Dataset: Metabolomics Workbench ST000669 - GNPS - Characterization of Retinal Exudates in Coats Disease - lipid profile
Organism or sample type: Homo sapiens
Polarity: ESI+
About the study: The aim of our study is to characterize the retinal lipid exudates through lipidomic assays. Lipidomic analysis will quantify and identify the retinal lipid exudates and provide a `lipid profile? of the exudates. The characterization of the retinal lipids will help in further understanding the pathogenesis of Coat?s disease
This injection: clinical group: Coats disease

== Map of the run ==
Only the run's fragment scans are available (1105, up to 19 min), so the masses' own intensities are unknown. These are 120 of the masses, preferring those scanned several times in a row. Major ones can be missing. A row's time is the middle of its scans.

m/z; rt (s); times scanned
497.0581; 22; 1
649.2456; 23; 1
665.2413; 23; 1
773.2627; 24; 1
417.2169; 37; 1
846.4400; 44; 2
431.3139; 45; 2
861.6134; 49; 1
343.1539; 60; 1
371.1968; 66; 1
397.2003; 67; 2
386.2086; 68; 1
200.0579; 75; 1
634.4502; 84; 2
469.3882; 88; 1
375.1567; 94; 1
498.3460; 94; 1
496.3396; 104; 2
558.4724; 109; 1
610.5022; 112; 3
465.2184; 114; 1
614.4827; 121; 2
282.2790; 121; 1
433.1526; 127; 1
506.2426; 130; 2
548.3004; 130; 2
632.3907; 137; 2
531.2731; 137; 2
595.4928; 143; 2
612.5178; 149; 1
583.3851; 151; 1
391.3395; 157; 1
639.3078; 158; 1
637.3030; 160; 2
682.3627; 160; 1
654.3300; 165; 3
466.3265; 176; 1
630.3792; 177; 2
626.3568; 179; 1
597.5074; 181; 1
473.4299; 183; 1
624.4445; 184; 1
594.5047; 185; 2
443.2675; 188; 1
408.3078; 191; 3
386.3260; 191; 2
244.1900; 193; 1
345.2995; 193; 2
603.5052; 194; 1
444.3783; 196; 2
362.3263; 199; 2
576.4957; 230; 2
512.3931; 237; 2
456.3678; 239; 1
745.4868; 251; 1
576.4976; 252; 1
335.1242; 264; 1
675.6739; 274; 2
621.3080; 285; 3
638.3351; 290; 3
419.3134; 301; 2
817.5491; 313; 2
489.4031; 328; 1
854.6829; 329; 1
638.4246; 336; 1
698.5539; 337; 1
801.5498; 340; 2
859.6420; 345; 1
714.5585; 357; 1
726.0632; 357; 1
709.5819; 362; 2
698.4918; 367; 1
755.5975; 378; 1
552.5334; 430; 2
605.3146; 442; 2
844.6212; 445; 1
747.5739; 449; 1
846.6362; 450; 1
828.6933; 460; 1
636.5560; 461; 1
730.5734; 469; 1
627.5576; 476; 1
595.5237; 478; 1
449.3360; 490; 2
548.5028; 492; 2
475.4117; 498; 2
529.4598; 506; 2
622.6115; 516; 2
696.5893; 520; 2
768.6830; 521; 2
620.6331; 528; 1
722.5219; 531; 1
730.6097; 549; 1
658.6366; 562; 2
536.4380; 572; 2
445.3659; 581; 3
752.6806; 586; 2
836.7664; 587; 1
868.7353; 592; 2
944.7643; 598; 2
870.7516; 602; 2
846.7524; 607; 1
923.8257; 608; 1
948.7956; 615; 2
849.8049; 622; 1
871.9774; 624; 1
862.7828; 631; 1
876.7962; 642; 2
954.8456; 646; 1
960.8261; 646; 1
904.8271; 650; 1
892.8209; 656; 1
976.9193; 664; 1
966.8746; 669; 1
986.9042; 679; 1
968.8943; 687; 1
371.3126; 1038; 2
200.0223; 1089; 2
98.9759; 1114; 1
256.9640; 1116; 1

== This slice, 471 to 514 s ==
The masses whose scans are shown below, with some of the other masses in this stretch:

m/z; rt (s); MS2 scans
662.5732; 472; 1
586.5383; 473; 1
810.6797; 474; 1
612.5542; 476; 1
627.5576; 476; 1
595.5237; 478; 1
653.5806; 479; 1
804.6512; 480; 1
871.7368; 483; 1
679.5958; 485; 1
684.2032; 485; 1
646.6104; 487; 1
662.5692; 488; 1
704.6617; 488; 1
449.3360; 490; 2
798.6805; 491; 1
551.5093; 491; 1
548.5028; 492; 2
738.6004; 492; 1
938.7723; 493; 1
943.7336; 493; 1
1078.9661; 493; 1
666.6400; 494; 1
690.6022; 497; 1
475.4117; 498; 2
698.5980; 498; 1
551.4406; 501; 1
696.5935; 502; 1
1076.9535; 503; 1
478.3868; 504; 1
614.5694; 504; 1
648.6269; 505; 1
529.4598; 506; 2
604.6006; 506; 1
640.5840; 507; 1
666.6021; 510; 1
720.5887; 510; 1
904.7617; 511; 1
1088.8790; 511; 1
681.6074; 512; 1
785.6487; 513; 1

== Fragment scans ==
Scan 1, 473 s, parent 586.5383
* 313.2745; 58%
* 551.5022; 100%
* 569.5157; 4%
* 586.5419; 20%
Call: Fragments are those of a diacylglycerol. Mass fits DG 16:0_16:0, C35H68O5, as [M+NH4]+. Branching and the place of the chain on the backbone are not determined.
Assigned peaks: 313.2745 C19H37O3+; 551.5022 C35H67O4+; 569.5157 C35H69O5+; 586.5419 precursor

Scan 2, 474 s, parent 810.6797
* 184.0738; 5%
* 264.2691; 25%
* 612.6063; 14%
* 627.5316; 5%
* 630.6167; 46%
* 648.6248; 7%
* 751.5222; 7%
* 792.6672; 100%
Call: Tentatively the lipid HexCer 42:2;O2 (C48H91NO8, [M+H]+). Confidence 0.55.
Assigned peaks: 264.2691 C18H34N+; 612.6063 C42H78NO+; 630.6167 C42H80NO2+; 648.6248 C42H82NO3+; 792.6672 C48H90NO7+

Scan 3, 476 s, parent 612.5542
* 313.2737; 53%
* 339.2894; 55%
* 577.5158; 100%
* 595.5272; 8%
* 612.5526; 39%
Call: The fragments point to diacylglycerol: DG 16:0_18:1, C37H70O5, [M+NH4]+.
Assigned peaks: 313.2737 C19H37O3+; 339.2894 C21H39O3+; 577.5158 C37H69O4+; 595.5272 C37H71O5+; 612.5526 precursor

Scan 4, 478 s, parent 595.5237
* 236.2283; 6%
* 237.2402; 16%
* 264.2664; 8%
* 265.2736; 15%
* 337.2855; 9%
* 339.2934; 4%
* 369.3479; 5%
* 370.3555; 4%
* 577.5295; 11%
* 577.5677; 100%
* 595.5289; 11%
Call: Appears at about the same time as scan 3, and the two masses fit one molecule, C37H70O5, as [M+NH4]+ there and [M+H]+ here. The ion is then C37H71O5+.

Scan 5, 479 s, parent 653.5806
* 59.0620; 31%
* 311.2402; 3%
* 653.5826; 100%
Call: Composition C39H77N2O5+; not identified further. This ion alone may not settle the call.

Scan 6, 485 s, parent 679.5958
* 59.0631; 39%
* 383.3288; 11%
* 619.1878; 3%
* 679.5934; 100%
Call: Tentative composition C41H79N2O5+. This ion alone may not settle the call.

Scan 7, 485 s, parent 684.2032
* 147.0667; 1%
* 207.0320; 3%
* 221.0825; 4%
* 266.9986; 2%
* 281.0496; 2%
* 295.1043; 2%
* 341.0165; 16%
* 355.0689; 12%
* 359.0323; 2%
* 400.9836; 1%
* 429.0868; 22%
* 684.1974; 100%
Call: Reads as siloxane background ion. Confidence 0.95.

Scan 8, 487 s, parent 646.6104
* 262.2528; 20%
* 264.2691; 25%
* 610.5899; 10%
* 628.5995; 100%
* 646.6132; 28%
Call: Ion C42H80NO3+, likely [M+H]+ of C42H79NO3; structure open. Confidence 0.99. Likely class: Sphingolipids.
Assigned peaks: 262.2528 C18H32N+; 264.2691 C18H34N+; 610.5899 C42H76NO+; 628.5995 C42H78NO2+; 646.6132 precursor

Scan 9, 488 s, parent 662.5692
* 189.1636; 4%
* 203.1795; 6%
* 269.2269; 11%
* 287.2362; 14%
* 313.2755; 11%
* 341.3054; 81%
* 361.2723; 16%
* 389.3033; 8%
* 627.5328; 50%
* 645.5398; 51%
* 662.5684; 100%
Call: Lipid: DG 38:4 (C41H72O5, [M+NH4]+). Sum composition; the individual chains are not resolved.
Assigned peaks: 189.1636 C14H21+; 203.1795 C15H23+; 269.2269 C20H29+; 287.2362 C20H31O+; 313.2755 C19H37O3+; 341.3054 C21H41O3+; 361.2723 C23H37O3+; 389.3033 C25H41O3+; 627.5328 C41H71O4+; 662.5684 precursor

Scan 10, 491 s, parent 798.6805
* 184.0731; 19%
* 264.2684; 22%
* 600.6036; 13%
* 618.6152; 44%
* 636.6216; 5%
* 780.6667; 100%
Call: Ion C47H92NO8+, likely [M+H]+ of C47H91NO8; structure open. Confidence 1.00.
Assigned peaks: 264.2684 C18H34N+; 600.6036 C41H78NO+; 618.6152 C41H80NO2+; 780.6667 C47H90NO7+

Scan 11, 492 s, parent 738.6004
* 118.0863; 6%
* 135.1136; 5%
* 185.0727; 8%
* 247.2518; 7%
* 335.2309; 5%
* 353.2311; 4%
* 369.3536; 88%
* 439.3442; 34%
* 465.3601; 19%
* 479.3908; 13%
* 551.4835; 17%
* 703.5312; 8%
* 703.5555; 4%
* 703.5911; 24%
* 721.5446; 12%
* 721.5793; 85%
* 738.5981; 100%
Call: Tentative composition C47H80NO5+. Confidence 0.77.
Assigned peaks: 353.2311 C20H33O5+; 369.3536 C27H45+; 439.3442 C26H47O5+; 465.3601 C28H49O5+; 479.3908 C33H51O2+; 551.4835 C38H63O2+; 721.5793 C47H77O5+; 738.5981 precursor

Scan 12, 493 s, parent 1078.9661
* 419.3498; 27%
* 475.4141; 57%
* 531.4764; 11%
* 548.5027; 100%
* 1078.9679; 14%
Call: Composition C70H128NO6+; not identified further. This ion alone may not settle the call. Much of the strong signal is not assigned to this ion.

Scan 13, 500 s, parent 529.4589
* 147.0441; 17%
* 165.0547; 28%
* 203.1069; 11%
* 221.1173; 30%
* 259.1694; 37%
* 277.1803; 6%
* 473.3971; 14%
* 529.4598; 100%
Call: [M+H]+ of C35H60O3; a weak lead is CCCCCCCCCCCCCCCCCCOC(=O)C=Cc1cc(C(C)(C)C)c(O)c(C(C)(C)C)c1 or something close to it. Confidence 0.69. Likely class: Fatty Acyls.
Assigned peaks: 147.0441 C9H7O2+; 165.0547 C9H9O3+; 203.1069 C13H15O2+; 221.1173 C13H17O3+; 259.1694 C17H23O2+; 277.1803 C17H25O3+; 473.3971 C31H53O3+; 529.4598 precursor

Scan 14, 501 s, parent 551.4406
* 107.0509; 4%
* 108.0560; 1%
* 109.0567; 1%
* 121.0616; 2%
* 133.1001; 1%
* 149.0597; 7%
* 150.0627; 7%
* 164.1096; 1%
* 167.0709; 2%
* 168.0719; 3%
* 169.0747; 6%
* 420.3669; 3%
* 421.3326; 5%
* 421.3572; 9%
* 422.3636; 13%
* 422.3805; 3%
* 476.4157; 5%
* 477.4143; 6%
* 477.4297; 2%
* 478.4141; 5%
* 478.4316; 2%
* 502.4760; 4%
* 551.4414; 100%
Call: Elutes with scan 13, and the two masses fit one molecule, C35H60O3, as [M+H]+ there and [M+Na]+ here. That would make the ion C35H60NaO3+.

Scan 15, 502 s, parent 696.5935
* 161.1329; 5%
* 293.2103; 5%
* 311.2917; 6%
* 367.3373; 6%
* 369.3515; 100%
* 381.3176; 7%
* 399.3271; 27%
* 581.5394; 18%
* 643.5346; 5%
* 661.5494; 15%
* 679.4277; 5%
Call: Probably CE 18:3;O2, C45H74O4, as [M+NH4]+. Confidence 0.82.
Assigned peaks: 161.1329 C12H17+; 293.2103 C18H29O3+; 367.3373 C27H43+; 369.3515 C27H45+; 381.3176 C27H41O+; 399.3271 C27H43O2+

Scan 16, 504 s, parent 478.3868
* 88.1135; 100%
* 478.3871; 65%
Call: Tentative formulas, best first: C29H52NO4+ 0.48. Low-mass fragments fit 88.1135 C5H14N+.

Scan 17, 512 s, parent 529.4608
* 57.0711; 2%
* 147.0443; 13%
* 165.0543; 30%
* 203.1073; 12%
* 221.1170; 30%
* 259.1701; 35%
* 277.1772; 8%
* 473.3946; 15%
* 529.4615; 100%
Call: [M+H]+ of C35H60O3; a weak lead is CCCCCCCCCCCCCCCCCCOC(=O)C=Cc1cc(C(C)(C)C)c(O)c(C(C)(C)C)c1 or something close to it. Confidence 0.67.
Assigned peaks: 57.0711 C4H9+; 147.0443 C9H7O2+; 165.0543 C9H9O3+; 203.1073 C13H15O2+; 221.1170 C13H17O3+; 259.1701 C17H23O2+; 529.4615 precursor

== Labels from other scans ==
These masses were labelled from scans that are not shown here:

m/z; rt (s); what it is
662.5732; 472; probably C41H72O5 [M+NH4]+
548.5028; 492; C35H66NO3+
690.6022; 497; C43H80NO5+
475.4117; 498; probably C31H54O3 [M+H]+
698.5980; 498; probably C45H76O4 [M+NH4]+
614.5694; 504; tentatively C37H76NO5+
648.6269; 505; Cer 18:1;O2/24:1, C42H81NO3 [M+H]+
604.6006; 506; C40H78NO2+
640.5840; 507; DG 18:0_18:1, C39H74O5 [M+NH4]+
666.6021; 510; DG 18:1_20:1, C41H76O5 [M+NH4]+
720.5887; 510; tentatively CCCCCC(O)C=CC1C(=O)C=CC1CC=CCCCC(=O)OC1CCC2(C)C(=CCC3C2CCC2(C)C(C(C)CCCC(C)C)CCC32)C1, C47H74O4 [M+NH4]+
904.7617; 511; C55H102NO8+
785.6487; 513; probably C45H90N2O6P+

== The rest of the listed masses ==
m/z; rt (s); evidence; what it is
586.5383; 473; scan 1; DG 16:0_16:0, C35H68O5 [M+NH4]+
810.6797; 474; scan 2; tentatively HexCer 42:2;O2, C48H91NO8 [M+H]+
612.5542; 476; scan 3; DG 16:0_18:1, C37H70O5 [M+NH4]+
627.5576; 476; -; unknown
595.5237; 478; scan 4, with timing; probably [M+H]+ of the molecule that gives 612.5542 (DG 16:0_18:1)
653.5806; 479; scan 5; probably C39H77N2O5+
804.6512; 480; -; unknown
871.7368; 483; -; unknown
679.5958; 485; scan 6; tentatively C41H79N2O5+
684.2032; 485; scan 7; probably a siloxane background ion
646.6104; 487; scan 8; probably C42H79NO3 [M+H]+
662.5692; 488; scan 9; DG 38:4, C41H72O5 [M+NH4]+
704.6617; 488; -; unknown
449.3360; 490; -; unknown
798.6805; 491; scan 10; probably C47H91NO8 [M+H]+
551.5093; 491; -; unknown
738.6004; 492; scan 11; tentatively C47H80NO5+
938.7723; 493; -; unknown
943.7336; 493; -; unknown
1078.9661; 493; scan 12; probably C70H128NO6+ (the spectrum may be mixed)
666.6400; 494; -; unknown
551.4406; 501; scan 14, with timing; probably [M+Na]+ of the molecule that gives 529.4598 (C35H60O3), usually a lab contaminant
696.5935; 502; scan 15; likely CE 18:3;O2, C45H74O4 [M+NH4]+
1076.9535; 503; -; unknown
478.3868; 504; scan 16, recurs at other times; unknown (perhaps background, or a peak's tail)
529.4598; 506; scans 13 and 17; tentatively CCCCCCCCCCCCCCCCCCOC(=O)C=Cc1cc(C(C)(C)C)c(O)c(C(C)(C)C)c1 or an isomer, C35H60O3 [M+H]+, usually a lab contaminant
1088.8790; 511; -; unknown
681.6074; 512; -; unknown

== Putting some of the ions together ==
- At 476 s, 2 masses probably come from one molecule, DG 16:0_18:1 (C37H70O5): 612.5542 [M+NH4]+ and 595.5237 [M+H]+.
- At 506 s, 2 masses probably come from one molecule, tentatively CCCCCCCCCCCCCCCCCCOC(=O)C=Cc1cc(C(C)(C)C)c(O)c(C(C)(C)C)c1 or an isomer (C35H60O3), usually a lab contaminant: 529.4598 [M+H]+ and 551.4406 [M+Na]+.